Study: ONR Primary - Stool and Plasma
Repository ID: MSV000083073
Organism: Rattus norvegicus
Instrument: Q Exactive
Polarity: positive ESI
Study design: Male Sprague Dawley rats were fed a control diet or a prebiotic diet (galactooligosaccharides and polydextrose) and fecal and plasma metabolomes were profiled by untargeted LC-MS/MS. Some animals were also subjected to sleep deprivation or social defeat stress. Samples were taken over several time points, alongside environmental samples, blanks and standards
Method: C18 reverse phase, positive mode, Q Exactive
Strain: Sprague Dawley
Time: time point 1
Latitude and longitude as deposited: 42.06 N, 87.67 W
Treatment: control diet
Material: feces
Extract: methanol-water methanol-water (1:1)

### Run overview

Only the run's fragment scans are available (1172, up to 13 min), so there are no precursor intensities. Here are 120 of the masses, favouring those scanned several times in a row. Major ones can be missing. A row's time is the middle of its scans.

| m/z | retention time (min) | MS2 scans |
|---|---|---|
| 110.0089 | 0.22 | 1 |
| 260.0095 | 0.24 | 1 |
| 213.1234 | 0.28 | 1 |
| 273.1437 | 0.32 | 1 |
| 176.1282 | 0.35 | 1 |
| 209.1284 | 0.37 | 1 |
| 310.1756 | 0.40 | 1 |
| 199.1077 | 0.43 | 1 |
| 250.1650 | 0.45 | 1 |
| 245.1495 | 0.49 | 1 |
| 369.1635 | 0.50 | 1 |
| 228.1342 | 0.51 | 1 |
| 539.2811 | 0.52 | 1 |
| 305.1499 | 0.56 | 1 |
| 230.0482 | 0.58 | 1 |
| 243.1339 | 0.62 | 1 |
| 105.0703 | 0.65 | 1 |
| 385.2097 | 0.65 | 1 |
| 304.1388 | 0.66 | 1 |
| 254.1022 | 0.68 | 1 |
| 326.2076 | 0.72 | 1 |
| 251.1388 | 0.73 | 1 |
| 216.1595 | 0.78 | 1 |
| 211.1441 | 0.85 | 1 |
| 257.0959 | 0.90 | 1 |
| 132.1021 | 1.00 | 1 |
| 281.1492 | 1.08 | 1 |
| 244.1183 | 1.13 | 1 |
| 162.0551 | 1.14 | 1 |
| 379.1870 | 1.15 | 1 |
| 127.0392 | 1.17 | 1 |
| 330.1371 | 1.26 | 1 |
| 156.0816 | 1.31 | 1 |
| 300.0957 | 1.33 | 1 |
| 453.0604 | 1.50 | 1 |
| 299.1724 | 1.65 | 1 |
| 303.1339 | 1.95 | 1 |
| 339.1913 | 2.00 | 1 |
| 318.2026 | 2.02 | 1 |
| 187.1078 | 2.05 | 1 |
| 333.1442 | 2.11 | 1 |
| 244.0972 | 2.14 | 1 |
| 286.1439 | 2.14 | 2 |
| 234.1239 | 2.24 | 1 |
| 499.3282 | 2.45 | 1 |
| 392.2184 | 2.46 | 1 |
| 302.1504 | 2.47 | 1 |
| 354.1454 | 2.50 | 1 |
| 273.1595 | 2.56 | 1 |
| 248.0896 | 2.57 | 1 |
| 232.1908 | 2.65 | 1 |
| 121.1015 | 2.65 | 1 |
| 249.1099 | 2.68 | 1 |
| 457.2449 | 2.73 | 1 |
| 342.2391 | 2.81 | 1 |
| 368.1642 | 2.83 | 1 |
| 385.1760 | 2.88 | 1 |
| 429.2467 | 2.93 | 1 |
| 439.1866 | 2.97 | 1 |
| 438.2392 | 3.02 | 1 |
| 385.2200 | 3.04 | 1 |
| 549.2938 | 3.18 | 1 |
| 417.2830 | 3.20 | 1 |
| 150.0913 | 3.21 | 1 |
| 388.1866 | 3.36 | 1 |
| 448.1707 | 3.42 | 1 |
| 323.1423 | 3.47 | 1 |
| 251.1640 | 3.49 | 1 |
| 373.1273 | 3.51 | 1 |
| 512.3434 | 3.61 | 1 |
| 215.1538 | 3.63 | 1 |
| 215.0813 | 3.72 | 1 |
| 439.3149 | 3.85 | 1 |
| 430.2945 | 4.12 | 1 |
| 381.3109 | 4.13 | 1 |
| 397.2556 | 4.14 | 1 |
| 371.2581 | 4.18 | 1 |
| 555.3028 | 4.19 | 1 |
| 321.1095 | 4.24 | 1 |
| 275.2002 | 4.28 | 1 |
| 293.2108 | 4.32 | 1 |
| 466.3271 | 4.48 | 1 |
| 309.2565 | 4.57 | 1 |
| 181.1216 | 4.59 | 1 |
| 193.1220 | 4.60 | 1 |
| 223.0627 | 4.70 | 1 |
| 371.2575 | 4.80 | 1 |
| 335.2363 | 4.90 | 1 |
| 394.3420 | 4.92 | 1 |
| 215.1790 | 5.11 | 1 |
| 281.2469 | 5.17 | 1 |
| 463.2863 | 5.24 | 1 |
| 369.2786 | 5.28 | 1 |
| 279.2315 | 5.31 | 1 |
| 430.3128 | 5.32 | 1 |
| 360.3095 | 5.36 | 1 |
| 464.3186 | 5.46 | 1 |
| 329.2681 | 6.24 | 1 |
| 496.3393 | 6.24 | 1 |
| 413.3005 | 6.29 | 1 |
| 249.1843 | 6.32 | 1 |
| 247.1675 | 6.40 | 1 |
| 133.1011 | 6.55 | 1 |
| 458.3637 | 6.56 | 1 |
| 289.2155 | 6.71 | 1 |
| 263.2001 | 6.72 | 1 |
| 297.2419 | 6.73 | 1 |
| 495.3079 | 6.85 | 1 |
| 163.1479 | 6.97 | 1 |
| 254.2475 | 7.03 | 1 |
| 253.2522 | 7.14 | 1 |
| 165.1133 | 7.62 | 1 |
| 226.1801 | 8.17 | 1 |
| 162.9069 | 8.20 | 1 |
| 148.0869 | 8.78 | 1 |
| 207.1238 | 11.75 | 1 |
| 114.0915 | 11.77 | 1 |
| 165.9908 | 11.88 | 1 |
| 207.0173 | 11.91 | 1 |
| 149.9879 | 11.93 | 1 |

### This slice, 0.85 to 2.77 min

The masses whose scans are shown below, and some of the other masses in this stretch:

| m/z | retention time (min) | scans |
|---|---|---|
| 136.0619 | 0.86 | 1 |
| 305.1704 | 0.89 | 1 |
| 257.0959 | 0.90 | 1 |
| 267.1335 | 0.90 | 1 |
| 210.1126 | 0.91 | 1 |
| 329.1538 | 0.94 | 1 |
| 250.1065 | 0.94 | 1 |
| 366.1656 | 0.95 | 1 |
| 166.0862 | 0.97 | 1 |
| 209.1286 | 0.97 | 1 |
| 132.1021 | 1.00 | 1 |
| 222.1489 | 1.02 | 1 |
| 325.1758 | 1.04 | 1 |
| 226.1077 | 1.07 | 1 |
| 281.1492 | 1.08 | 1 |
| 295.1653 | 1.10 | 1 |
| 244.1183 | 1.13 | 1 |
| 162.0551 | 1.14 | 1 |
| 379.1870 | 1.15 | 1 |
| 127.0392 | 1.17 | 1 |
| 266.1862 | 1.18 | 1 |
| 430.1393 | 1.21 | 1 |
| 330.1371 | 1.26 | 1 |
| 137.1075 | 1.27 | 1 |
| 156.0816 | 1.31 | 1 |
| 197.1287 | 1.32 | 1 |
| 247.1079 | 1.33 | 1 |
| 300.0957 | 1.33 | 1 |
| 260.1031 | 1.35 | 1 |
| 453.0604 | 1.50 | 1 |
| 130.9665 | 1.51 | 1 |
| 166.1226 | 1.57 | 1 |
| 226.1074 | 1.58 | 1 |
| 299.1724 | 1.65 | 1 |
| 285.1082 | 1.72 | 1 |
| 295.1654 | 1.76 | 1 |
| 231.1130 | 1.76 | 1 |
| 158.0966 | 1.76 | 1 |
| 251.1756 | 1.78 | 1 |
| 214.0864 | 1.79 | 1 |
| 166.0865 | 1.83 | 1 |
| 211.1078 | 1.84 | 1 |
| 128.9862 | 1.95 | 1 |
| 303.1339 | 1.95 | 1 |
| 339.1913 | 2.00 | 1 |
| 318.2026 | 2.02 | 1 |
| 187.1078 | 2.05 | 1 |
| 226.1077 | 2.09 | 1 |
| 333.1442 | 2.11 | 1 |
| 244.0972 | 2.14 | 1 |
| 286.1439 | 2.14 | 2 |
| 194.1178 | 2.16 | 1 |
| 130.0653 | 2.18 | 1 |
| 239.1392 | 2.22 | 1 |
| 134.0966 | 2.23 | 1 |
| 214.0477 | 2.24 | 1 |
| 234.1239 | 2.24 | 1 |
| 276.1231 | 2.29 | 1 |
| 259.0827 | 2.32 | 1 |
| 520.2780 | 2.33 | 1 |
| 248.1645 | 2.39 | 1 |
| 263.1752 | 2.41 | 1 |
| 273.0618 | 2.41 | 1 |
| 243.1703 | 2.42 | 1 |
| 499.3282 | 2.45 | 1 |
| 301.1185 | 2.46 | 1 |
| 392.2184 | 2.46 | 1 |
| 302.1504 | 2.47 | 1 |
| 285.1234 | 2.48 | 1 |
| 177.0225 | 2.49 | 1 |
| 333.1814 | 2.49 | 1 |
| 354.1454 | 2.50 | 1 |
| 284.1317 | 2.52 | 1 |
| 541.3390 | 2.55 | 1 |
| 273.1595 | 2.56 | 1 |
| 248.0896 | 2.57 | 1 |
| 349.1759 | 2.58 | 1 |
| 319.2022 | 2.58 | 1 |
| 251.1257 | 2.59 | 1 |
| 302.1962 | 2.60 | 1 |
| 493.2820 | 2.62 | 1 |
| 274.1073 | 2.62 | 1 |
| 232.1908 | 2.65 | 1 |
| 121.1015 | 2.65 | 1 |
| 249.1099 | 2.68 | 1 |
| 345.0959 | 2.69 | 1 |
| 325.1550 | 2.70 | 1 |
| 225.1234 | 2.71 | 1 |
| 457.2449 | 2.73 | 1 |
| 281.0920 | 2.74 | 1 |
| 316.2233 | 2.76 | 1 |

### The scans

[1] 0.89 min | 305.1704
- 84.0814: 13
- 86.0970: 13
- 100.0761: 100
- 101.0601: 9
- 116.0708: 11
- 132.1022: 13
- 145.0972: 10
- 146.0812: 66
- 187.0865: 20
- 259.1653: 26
Likely formula C13H24N2O6 ([M+H]+, ion C13H25N2O6+). Confidence 0.98. Likely class: Carboxylic acids and derivatives.
Annotated peaks: m/z 259.1653 C12H23N2O4+; m/z 187.0865 C11H11N2O+; m/z 146.0812 C6H12NO3+; m/z 145.0972 C6H13N2O2+; m/z 132.1022 C6H14NO2+; m/z 116.0708 C5H10NO2+; m/z 101.0601 C5H9O2+; m/z 100.0761 C5H10NO+; m/z 86.0970 C5H12N+; m/z 84.0814 C5H10N+
Chance of each structure for C13H24N2O6 [M+H]+: CCC(C)C(NC(=O)C(NC(C)C(=O)O)C(C)O)C(=O)O (in silico), p=5%; CCC(C)C(NC(=O)C(C)NC(C(=O)O)C(C)O)C(=O)O (in silico), p=5%; something else, p=90%

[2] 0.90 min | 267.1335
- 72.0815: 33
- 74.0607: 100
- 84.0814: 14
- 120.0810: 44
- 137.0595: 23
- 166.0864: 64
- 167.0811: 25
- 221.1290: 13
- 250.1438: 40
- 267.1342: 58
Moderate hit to H-Thr-Phe-OH, C(=O)(NC(Cc1ccccc1)C(=O)O)C(N)C(C)O; C13H18N2O4 as [M+H]+. The formula is firmer than the structure. (Carboxylic acids and derivatives).
Annotated peaks: m/z 267.1342 precursor; m/z 221.1290 C12H17N2O2+; m/z 166.0864 C9H12NO2+; m/z 137.0595 C8H9O2+; m/z 120.0810 C8H10N+; m/z 84.0814 C5H10N+; m/z 74.0607 C3H8NO+; m/z 72.0815 C4H10N+

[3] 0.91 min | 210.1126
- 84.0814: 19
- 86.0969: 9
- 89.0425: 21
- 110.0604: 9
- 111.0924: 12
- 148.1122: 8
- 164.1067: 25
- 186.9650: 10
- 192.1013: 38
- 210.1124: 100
The ion is C11H16NO3+. Confidence 0.94.
Annotated peaks: m/z 210.1124 precursor; m/z 192.1013 C11H14NO2+; m/z 164.1067 C10H14NO+; m/z 148.1122 C10H14N+; m/z 110.0604 C6H8NO+; m/z 86.0969 C5H12N+; m/z 84.0814 C5H10N+

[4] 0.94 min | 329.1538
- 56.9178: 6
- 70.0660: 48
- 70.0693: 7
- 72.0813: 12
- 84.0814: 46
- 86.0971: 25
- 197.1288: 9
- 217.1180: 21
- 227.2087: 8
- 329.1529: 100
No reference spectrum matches. Formula candidates: C11H25N2O9+ 0.13. Fragments with one fitting formula: 86.0971 C5H12N+, 84.0814 C5H10N+, 72.0813 C4H10N+, 70.0660 C4H8N+. Possible markers: 86.0971 (leucine or isoleucine immonium), 84.0814 (lysine or pipecolate immonium), 70.0660 (proline immonium).

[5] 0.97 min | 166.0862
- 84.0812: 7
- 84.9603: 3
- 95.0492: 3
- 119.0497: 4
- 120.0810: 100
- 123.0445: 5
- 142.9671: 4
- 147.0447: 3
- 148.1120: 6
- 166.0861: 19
Likely formula C9H11NO2 ([M+H]+, ion C9H12NO2+). Confidence 0.94. Likely class: Carboxylic acids and derivatives.
Annotated peaks: m/z 166.0861 precursor; m/z 123.0445 C7H7O2+; m/z 120.0810 C8H10N+; m/z 84.0812 C5H10N+
Chance of each structure for C9H11NO2 [M+H]+: Phenylalanine, NC(Cc1ccccc1)C(=O)O, p=44%; something else, p=56%

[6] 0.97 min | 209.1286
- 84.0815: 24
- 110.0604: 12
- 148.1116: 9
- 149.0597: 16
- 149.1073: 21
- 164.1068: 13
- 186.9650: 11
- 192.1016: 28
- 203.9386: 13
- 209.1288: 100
The ion is C11H17N2O2+. Confidence 0.94.
Annotated peaks: m/z 209.1288 precursor; m/z 192.1016 C11H14NO2+; m/z 164.1068 C10H14NO+; m/z 149.1073 C9H13N2+; m/z 149.0597 C9H9O2+; m/z 148.1116 C10H14N+; m/z 110.0604 C6H8NO+; m/z 84.0815 C5H10N+

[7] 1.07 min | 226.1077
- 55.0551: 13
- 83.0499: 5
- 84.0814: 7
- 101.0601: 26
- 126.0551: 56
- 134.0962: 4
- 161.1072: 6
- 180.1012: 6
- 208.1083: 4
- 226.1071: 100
Likely formula C11H15NO4 ([M+H]+, ion C11H16NO4+). Confidence 0.91.
Annotated peaks: m/z 226.1071 precursor; m/z 134.0962 C9H12N+; m/z 126.0551 C6H8NO2+; m/z 101.0601 C5H9O2+; m/z 84.0814 C5H10N+; m/z 83.0499 C5H7O+; m/z 55.0551 C4H7+
Chance of each structure for C11H15NO4 [M+H]+: 5-(3-hydroxy-2-methyl-4-oxo-1-pyridinyl)pentanoic acid, Cc1c(O)c(=O)ccn1CCCCC(=O)O, p=17%; Cc1cc(O)cc(=O)n1CCCCC(=O)O (in silico), p=6%; something else, p=77%

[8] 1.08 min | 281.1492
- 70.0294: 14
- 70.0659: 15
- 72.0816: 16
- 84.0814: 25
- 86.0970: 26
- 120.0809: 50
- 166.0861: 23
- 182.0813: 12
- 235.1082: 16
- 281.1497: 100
Best ion formula, uncertain: C14H21N2O4+. This ion alone may not settle the call. Confidence 0.79.
Annotated peaks: m/z 281.1497 precursor; m/z 235.1082 C12H15N2O3+; m/z 182.0813 C9H12NO3+; m/z 166.0861 C9H12NO2+; m/z 120.0809 C8H10N+; m/z 86.0970 C5H12N+; m/z 84.0814 C5H10N+; m/z 72.0816 C4H10N+; m/z 70.0659 C4H8N+; m/z 70.0294 C3H4NO+

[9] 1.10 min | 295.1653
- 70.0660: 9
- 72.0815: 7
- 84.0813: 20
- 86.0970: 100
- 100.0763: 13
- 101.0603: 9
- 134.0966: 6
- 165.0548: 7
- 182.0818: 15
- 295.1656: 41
Likely formula C15H22N2O4 ([M+H]+, ion C15H23N2O4+). Confidence 0.91. Likely class: Carboxylic acids and derivatives.
Annotated peaks: m/z 295.1656 precursor; m/z 182.0818 C9H12NO3+; m/z 165.0548 C9H9O3+; m/z 134.0966 C9H12N+; m/z 101.0603 C5H9O2+; m/z 100.0763 C5H10NO+; m/z 86.0970 C5H12N+; m/z 84.0813 C5H10N+; m/z 72.0815 C4H10N+; m/z 70.0660 C4H8N+
Chance of each structure for C15H22N2O4 [M+H]+: 2-(6-aminohexanoylamino)-3-(4-hydroxyphenyl)propanoic acid, NCCCCCC(=O)NC(Cc1ccc(O)cc1)C(=O)O, p=6%; H-Leu-Tyr-OH, CC(C)CC(N)C(=O)NC(Cc1ccc(O)cc1)C(=O)O, p=4%; something else, p=90%

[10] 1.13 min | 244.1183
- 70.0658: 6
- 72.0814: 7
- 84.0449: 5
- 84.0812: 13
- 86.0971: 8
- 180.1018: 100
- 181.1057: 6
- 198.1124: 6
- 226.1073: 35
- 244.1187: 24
Likely formula C11H17NO5 ([M+H]+, ion C11H18NO5+). Confidence 0.76.
Annotated peaks: m/z 244.1187 precursor; m/z 226.1073 C11H16NO4+; m/z 198.1124 C10H16NO3+; m/z 180.1018 C10H14NO2+; m/z 86.0971 C5H12N+; m/z 84.0812 C5H10N+; m/z 84.0449 C4H6NO+; m/z 72.0814 C4H10N+; m/z 70.0658 C4H8N+

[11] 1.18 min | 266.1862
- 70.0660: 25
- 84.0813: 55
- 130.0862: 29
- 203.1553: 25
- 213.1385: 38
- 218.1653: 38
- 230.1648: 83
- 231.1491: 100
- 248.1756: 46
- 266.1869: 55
Ion C14H24N3O2+; neutral C14H23N3O2, RDBE 5; structure open.
Annotated peaks: m/z 266.1869 precursor; m/z 248.1756 C14H22N3O+; m/z 231.1491 C14H19N2O+; m/z 230.1648 C14H20N3+; m/z 218.1653 C13H20N3+; m/z 213.1385 C14H17N2+; m/z 203.1553 C13H19N2+; m/z 130.0862 C6H12NO2+; m/z 84.0813 C5H10N+; m/z 70.0660 C4H8N+

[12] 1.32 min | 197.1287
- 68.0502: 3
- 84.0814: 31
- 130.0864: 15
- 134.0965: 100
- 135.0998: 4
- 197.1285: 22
The ion is C10H17N2O2+. Confidence 1.00. Likely class: Carboxylic acids and derivatives.
Annotated peaks: m/z 197.1285 precursor; m/z 134.0965 C9H12N+; m/z 130.0864 C6H12NO2+; m/z 84.0814 C5H10N+

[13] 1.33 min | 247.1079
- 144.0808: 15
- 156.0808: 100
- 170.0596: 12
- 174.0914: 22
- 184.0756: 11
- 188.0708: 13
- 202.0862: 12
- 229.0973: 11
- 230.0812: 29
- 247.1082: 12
Likely formula C13H14N2O3 ([M+H]+, ion C13H15N2O3+). Confidence 0.95.
Annotated peaks: m/z 247.1082 precursor; m/z 230.0812 C13H12NO3+; m/z 229.0973 C13H13N2O2+; m/z 202.0862 C12H12NO2+; m/z 188.0708 C11H10NO2+; m/z 184.0756 C12H10NO+; m/z 174.0914 C11H12NO+; m/z 170.0596 C11H8NO+; m/z 156.0808 C11H10N+; m/z 144.0808 C10H10N+
Chance of each structure for C13H14N2O3 [M+H]+: O=C(O)C1Cc2c([nH]c3ccccc23)C(CO)N1, p=43%; 2-amino-5-(1H-indol-3-yl)-4-oxopentanoic acid, NC(CC(=O)Cc1c[nH]c2ccccc12)C(=O)O, p=4%; something else, p=53%

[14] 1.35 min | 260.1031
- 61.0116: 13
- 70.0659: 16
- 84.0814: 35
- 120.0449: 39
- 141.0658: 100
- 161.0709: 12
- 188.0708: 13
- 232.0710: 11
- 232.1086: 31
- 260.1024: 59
Best formula C13H13N3O3 as [M+H]+; not identified further.
Annotated peaks: m/z 260.1024 precursor; m/z 232.1086 C12H14N3O2+; m/z 232.0710 C11H10N3O3+; m/z 188.0708 C11H10NO2+; m/z 161.0709 C9H9N2O+; m/z 141.0658 C6H9N2O2+; m/z 120.0449 C7H6NO+; m/z 84.0814 C5H10N+; m/z 70.0659 C4H8N+

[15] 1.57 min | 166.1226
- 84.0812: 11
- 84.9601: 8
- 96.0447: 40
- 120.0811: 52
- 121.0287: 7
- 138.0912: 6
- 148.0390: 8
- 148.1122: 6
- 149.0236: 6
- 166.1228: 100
The ion is C10H16NO+. Confidence 0.95.
Annotated peaks: m/z 166.1228 precursor; m/z 148.1122 C10H14N+; m/z 138.0912 C8H12NO+; m/z 120.0811 C8H10N+; m/z 96.0447 C5H6NO+; m/z 84.0812 C5H10N+

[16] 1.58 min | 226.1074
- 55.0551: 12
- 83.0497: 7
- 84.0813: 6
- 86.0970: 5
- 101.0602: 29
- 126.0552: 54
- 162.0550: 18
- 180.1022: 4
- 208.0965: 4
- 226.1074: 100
Likely formula C11H15NO4 ([M+H]+, ion C11H16NO4+). Confidence 0.91.
Annotated peaks: m/z 226.1074 precursor; m/z 208.0965 C11H14NO3+; m/z 180.1022 C10H14NO2+; m/z 162.0550 C9H8NO2+; m/z 126.0552 C6H8NO2+; m/z 101.0602 C5H9O2+; m/z 86.0970 C5H12N+; m/z 84.0813 C5H10N+; m/z 83.0497 C5H7O+; m/z 55.0551 C4H7+
Chance of each structure for C11H15NO4 [M+H]+: 5-(3-hydroxy-2-methyl-4-oxo-1-pyridinyl)pentanoic acid, Cc1c(O)c(=O)ccn1CCCCC(=O)O, p=17%; Cc1cc(O)cc(=O)n1CCCCC(=O)O (in silico), p=6%; something else, p=77%

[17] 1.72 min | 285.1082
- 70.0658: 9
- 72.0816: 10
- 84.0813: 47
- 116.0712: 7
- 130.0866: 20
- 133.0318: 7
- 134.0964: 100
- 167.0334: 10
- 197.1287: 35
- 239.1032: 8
Level 4: C12H16N2O6 | [M+H]+.
Annotated peaks: m/z 239.1032 C11H15N2O4+; m/z 197.1287 C10H17N2O2+; m/z 167.0334 C8H7O4+; m/z 134.0964 C9H12N+; m/z 130.0866 C6H12NO2+; m/z 116.0712 C5H10NO2+; m/z 84.0813 C5H10N+; m/z 72.0816 C4H10N+; m/z 70.0658 C4H8N+

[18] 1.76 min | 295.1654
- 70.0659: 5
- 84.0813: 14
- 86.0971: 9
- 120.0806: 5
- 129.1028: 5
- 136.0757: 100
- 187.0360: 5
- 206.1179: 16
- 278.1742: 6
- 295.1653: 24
[M+H]+ of C15H22N2O4: H-Tyr-Ile-OH, CCC(C)C(NC(=O)C(N)Cc1ccc(O)cc1)C(=O)O, or an isomer much like it. Confidence 0.90. Likely class: Carboxylic acids and derivatives.
Annotated peaks: m/z 295.1653 precursor; m/z 206.1179 C12H16NO2+; m/z 136.0757 C8H10NO+; m/z 129.1028 C6H13N2O+; m/z 120.0806 C8H10N+; m/z 86.0971 C5H12N+; m/z 84.0813 C5H10N+; m/z 70.0659 C4H8N+
Chance of each structure for C15H22N2O4 [M+H]+: H-Tyr-Ile-OH, CCC(C)C(NC(=O)C(N)Cc1ccc(O)cc1)C(=O)O, p=11%; H-Tyr-Leu-OH, CC(C)CC(NC(=O)C(N)Cc1ccc(O)cc1)C(=O)O, p=9%; something else, p=80%

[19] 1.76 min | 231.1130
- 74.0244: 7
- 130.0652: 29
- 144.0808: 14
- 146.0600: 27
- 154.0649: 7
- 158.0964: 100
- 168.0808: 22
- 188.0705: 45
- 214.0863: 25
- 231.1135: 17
Tetrahydroharman-3-carboxylic acid, C13H14N2O2, [M+H]+, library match (level 2). SMILES CC1NC(C(=O)O)Cc2c1[nH]c1ccccc21. (Alkaloids and derivatives / Harmala alkaloids).
Annotated peaks: m/z 231.1135 precursor; m/z 214.0863 C13H12NO2+; m/z 188.0705 C11H10NO2+; m/z 168.0808 C12H10N+; m/z 158.0964 C11H12N+; m/z 154.0649 C11H8N+; m/z 146.0600 C9H8NO+; m/z 144.0808 C10H10N+; m/z 130.0652 C9H8N+ indolylmethyl (quinolinium); m/z 74.0244 C2H4NO2+

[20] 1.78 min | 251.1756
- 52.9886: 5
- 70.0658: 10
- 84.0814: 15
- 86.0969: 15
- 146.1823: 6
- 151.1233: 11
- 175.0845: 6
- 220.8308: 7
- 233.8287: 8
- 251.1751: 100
The ion is C14H23N2O2+. Confidence 0.91.
Annotated peaks: m/z 251.1751 precursor; m/z 151.1233 C9H15N2+; m/z 86.0969 C5H12N+; m/z 84.0814 C5H10N+; m/z 70.0658 C4H8N+
Chance of each structure for C14H24N2O3 [M+H-H2O]+: tert-butyl 3-(cyclopropylcarbamoyl)piperidine-1-carboxylate, CC(C)(C)OC(=O)N1CCCC(C(=O)NC2CC2)C1, p=16%; something else, p=84%

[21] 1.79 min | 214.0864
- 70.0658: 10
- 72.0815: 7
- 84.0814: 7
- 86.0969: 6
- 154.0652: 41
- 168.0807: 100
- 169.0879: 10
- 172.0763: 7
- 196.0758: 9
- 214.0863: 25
Appears at about the same time as scan 19, and together they fit one molecule, C13H14N2O2, as [M+H]+ there and [M+H-NH3]+ here. That would make the ion C13H12NO2+.
Annotated peaks: m/z 214.0863 precursor; m/z 196.0758 C13H10NO+; m/z 172.0763 C11H10NO+; m/z 168.0807 C12H10N+; m/z 154.0652 C11H8N+

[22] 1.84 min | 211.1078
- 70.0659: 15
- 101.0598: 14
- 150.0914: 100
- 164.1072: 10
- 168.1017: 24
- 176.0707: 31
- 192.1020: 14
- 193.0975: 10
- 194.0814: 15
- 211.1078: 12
The ion is C10H15N2O3+. Confidence 1.00.
Annotated peaks: m/z 211.1078 precursor; m/z 194.0814 C10H12NO3+; m/z 193.0975 C10H13N2O2+; m/z 176.0707 C10H10NO2+; m/z 168.1017 C9H14NO2+; m/z 150.0914 C9H12NO+; m/z 101.0598 C5H9O2+; m/z 70.0659 C4H8N+

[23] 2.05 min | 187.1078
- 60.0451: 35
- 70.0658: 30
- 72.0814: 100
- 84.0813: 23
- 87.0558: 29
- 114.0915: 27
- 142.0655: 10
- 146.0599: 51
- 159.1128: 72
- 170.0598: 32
The ion is C8H15N2O3+. Confidence 0.98.
Annotated peaks: m/z 159.1128 C7H15N2O2+; m/z 114.0915 C6H12NO+; m/z 87.0558 C3H7N2O+; m/z 84.0813 C5H10N+; m/z 72.0814 C4H10N+; m/z 70.0658 C4H8N+; m/z 60.0451 C2H6NO+
Chance of each structure for C8H14N2O3 [M+H]+: 3-(hydroxymethyl)-6-propan-2-ylpiperazine-2,5-dione, CC(C)C1NC(=O)C(CO)NC1=O, p=26%; something else, p=74%

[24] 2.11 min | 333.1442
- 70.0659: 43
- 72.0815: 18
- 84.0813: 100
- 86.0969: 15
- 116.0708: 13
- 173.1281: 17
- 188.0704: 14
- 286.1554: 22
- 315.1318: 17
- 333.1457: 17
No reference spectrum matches. Formula candidates: C17H21N2O5+ 0.86; C14H23N4NaO2P+ 0.09. If right, neutral C17H20N2O5, [M+H]+. Under C17H21N2O5+: fragment formulas: 188.0704 C11H10NO2+, 116.0708 C5H10NO2+, 86.0969 C5H12N+, 84.0813 C5H10N+, 72.0815 C4H10N+, 70.0659 C4H8N+.

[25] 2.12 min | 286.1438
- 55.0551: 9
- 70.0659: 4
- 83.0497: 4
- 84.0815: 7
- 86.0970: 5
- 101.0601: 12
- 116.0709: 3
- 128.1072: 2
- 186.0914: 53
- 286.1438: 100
The ion is C17H20NO3+. Confidence 1.00.
Annotated peaks: m/z 286.1438 precursor; m/z 186.0914 C12H12NO+; m/z 128.1072 C7H14NO+; m/z 116.0709 C5H10NO2+; m/z 101.0601 C5H9O2+; m/z 86.0970 C5H12N+; m/z 84.0815 C5H10N+; m/z 83.0497 C5H7O+; m/z 70.0659 C4H8N+; m/z 55.0551 C4H7+

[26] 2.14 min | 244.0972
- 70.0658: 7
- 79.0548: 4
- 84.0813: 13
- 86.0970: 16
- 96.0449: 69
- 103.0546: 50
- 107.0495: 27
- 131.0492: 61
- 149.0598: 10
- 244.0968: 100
The ion is C14H14NO3+. Confidence 0.94.
Annotated peaks: m/z 244.0968 precursor; m/z 149.0598 C9H9O2+; m/z 131.0492 C9H7O+; m/z 107.0495 C7H7O+; m/z 103.0546 C8H7+; m/z 96.0449 C5H6NO+; m/z 79.0548 C6H7+; m/z 70.0658 C4H8N+

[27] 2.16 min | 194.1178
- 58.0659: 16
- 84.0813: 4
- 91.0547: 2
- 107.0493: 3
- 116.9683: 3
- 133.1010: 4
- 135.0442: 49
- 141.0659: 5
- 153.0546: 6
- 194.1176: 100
The ion is C11H16NO2+. Confidence 0.99.
Annotated peaks: m/z 194.1176 precursor; m/z 135.0442 C8H7O2+; m/z 133.1010 C10H13+; m/z 107.0493 C7H7O+; m/z 91.0547 C7H7+; m/z 84.0813 C5H10N+; m/z 58.0659 C3H8N+
Chance of each structure: (3-carboxyphenyl)methyl-trimethylazanium, C[N+](C)(C)Cc1cccc(C(=O)O)c1 as [M]+, p=18%; (4-carboxyphenyl)methyl-trimethylazanium, C[N+](C)(C)Cc1ccc(C(=O)O)cc1 as [M]+, p=18%; 1,3-Benzodioxolylbutanamine, CCC(N)Cc1ccc2c(c1)OCO2 as [M+H]+, p=5%; something else, p=59%

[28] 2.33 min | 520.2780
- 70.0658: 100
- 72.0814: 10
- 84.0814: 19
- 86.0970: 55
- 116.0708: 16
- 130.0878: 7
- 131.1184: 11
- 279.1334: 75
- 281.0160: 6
The ion is C25H38N5O7+. Confidence 0.97.
Annotated peaks: m/z 281.0160 C9H5N4O7+; m/z 131.1184 C6H15N2O+; m/z 116.0708 C5H10NO2+; m/z 86.0970 C5H12N+; m/z 84.0814 C5H10N+; m/z 72.0814 C4H10N+; m/z 70.0658 C4H8N+

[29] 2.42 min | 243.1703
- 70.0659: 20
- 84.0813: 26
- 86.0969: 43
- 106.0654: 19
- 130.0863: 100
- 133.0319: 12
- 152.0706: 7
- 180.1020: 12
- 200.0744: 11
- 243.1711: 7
Likely formula C12H22N2O3 ([M+H]+, ion C12H23N2O3+). Confidence 0.92. Likely class: Carboxylic acids and derivatives.
Annotated peaks: m/z 243.1711 precursor; m/z 180.1020 C10H14NO2+; m/z 130.0863 C6H12NO2+; m/z 106.0654 C7H8N+; m/z 86.0969 C5H12N+; m/z 84.0813 C5H10N+; m/z 70.0659 C4H8N+

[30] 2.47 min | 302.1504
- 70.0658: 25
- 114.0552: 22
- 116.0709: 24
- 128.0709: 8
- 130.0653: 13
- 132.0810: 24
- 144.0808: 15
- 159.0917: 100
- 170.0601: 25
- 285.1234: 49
[M+H]+ of C16H19N3O3. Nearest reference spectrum trp-pro, NC(Cc1c[nH]c2ccccc12)C(=O)N1CCCC1C(=O)O; the fit is partial, so an isomer is as likely. Class: Organic acids and derivatives > Carboxylic acids and derivatives.
Annotated peaks: m/z 285.1234 C16H17N2O3+; m/z 170.0601 C11H8NO+; m/z 159.0917 C10H11N2+; m/z 144.0808 C10H10N+; m/z 132.0810 C9H10N+

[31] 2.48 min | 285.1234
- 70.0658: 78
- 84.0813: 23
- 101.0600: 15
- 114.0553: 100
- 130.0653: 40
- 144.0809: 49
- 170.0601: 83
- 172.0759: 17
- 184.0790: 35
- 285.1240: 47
Comes out with scan 30, and together they fit one molecule, C16H19N3O3, as [M+H]+ there and [M+H-NH3]+ here. The ion is then C16H17N2O3+.
Annotated peaks: m/z 285.1240 precursor; m/z 172.0759 C11H10NO+; m/z 170.0601 C11H8NO+; m/z 144.0809 C10H10N+; m/z 130.0653 C9H8N+; m/z 114.0553 C5H8NO2+; m/z 101.0600 C5H9O2+; m/z 84.0813 C5H10N+; m/z 70.0658 C4H8N+

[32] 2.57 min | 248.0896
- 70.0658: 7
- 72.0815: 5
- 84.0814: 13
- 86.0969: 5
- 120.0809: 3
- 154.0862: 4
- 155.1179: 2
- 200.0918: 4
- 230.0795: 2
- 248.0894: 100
The ion is C11H15NNaO4+. This ion alone may not settle the call. Confidence 0.95.
Annotated peaks: m/z 248.0894 precursor; m/z 230.0795 C11H13NNaO3+; m/z 200.0918 C9H14NO4+; m/z 154.0862 C8H12NO2+; m/z 120.0809 C8H10N+; m/z 86.0969 C5H12N+; m/z 84.0814 C5H10N+; m/z 72.0815 C4H10N+; m/z 70.0658 C4H8N+

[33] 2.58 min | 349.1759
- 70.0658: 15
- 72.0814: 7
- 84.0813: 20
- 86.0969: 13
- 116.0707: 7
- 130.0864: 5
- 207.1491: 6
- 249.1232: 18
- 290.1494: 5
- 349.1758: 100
The ion is C18H25N2O5+. Confidence 0.93. Likely class: Carboxylic acids and derivatives.
Annotated peaks: m/z 349.1758 precursor; m/z 249.1232 C13H17N2O3+; m/z 207.1491 C12H19N2O+; m/z 130.0864 C6H12NO2+; m/z 116.0707 C5H10NO2+; m/z 86.0969 C5H12N+; m/z 84.0813 C5H10N+; m/z 72.0814 C4H10N+; m/z 70.0658 C4H8N+

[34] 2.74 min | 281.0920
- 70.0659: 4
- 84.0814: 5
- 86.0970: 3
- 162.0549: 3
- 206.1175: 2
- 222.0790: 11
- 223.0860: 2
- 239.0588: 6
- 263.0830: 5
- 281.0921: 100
Likely formula C16H12N2O3 ([M+H]+, ion C16H13N2O3+). Confidence 0.83.
Annotated peaks: m/z 281.0921 precursor; m/z 263.0830 C16H11N2O2+; m/z 239.0588 C14H9NO3+•; m/z 223.0860 C14H11N2O+; m/z 222.0790 C14H10N2O+•; m/z 162.0549 C9H8NO2+

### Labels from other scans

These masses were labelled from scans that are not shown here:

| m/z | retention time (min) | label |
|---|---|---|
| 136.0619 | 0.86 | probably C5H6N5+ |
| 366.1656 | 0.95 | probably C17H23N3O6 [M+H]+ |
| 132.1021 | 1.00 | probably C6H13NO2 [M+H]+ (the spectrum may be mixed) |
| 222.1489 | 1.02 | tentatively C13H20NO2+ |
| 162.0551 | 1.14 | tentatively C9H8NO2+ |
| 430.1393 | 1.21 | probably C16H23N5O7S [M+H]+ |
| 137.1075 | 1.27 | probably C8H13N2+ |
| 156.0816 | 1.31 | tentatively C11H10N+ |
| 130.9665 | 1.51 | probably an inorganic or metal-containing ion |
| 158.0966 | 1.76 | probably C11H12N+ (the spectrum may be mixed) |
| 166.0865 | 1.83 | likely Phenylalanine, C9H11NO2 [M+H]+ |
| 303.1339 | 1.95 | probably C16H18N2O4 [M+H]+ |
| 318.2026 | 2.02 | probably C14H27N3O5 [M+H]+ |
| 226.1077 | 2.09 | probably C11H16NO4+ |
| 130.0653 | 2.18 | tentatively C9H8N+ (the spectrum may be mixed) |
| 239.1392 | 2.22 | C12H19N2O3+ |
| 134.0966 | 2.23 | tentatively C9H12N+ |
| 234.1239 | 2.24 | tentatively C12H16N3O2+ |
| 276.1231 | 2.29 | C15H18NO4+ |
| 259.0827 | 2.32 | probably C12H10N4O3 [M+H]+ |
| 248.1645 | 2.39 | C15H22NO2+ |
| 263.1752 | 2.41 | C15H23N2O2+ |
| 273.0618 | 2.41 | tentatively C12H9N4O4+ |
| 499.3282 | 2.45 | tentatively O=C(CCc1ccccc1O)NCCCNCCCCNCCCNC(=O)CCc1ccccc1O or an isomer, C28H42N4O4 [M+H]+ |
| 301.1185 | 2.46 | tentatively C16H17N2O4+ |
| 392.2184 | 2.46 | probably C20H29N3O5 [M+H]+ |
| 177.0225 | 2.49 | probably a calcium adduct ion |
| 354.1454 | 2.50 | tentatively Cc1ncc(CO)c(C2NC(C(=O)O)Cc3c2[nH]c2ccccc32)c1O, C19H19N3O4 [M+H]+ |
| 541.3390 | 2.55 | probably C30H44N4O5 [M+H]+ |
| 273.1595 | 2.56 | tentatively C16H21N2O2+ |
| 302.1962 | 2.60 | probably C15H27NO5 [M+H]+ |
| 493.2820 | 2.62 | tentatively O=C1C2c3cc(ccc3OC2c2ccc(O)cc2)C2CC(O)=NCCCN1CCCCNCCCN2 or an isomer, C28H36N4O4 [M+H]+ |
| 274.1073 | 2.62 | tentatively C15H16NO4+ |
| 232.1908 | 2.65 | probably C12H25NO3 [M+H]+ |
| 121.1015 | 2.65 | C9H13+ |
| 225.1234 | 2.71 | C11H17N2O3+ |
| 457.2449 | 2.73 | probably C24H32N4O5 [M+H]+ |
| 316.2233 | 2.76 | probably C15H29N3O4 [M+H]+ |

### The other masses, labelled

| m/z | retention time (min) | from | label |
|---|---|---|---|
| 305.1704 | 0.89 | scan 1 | probably C13H24N2O6 [M+H]+ |
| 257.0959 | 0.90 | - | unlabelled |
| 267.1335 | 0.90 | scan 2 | tentatively H-Thr-Phe-OH or an isomer, C13H18N2O4 [M+H]+ |
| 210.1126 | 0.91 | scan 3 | C11H16NO3+ |
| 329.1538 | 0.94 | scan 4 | unlabelled |
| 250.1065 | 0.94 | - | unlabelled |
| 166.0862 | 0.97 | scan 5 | probably C9H11NO2 [M+H]+ |
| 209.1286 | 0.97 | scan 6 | C11H17N2O2+ |
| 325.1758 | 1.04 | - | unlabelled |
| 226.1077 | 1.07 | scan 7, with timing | probably [M+H-H2O]+ of the molecule that gives 244.1183 (C11H17NO5) |
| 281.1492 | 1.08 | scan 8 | tentatively C14H21N2O4+ |
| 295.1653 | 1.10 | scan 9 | probably C15H22N2O4 [M+H]+ |
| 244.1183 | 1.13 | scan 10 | probably C11H17NO5 [M+H]+ |
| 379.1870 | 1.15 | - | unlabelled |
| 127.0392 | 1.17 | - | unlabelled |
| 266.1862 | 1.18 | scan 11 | C14H24N3O2+ |
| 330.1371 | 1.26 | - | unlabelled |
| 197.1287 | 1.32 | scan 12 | C10H17N2O2+ |
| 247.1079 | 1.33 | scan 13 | probably C13H14N2O3 [M+H]+ |
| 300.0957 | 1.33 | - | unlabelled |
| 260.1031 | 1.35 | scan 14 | probably C13H13N3O3 [M+H]+ |
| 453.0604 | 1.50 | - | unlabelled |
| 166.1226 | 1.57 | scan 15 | C10H16NO+ |
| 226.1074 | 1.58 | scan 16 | probably C11H15NO4 [M+H]+ |
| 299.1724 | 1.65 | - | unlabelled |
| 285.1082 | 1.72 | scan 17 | probably C12H16N2O6 [M+H]+ |
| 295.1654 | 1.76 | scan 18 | H-Tyr-Ile-OH or an isomer, C15H22N2O4 [M+H]+ |
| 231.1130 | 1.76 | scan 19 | putatively Tetrahydroharman-3-carboxylic acid, C13H14N2O2 [M+H]+ |
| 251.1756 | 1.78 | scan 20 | C14H23N2O2+ |
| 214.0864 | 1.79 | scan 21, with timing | probably [M+H-NH3]+ of the molecule that gives 231.1130 (putatively Tetrahydroharman-3-carboxylic acid) |
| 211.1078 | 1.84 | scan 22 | C10H15N2O3+ |
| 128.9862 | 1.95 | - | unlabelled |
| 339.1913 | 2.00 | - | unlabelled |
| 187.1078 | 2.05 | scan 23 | C8H15N2O3+ |
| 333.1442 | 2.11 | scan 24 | unlabelled |
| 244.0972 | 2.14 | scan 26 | C14H14NO3+ |
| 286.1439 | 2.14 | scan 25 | C17H20NO3+ |
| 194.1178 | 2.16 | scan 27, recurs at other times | C11H16NO2+ (perhaps background, or a peak's tail) |
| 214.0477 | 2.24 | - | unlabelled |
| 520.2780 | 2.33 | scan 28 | C25H38N5O7+ |
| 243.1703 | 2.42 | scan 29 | probably C12H22N2O3 [M+H]+ |
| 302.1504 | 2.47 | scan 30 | tentatively trp-pro or an isomer, C16H19N3O3 [M+H]+ |
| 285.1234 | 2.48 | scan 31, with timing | probably [M+H-NH3]+ of the molecule that gives 302.1504 (tentatively trp-pro or an isomer) |
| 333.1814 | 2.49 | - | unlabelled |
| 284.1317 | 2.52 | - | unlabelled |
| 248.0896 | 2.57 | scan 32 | probably C11H15NNaO4+ |
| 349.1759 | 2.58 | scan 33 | C18H25N2O5+ |
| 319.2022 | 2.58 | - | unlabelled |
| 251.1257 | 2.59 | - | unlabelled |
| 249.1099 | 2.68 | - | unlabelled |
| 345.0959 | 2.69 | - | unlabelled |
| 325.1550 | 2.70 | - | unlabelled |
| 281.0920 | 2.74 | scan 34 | probably C16H12N2O3 [M+H]+ |

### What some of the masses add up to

- At 1.13 min, 2 masses probably come from one molecule, C11H17NO5: 244.1183 [M+H]+ and 226.1077 [M+H-H2O]+.
- At 1.76 min, 2 masses probably come from one molecule, putatively Tetrahydroharman-3-carboxylic acid (C13H14N2O2): 231.1130 [M+H]+ and 214.0864 [M+H-NH3]+.
- At 2.47 min, 2 masses probably come from one molecule, tentatively trp-pro or an isomer (C16H19N3O3): 302.1504 [M+H]+ and 285.1234 [M+H-NH3]+.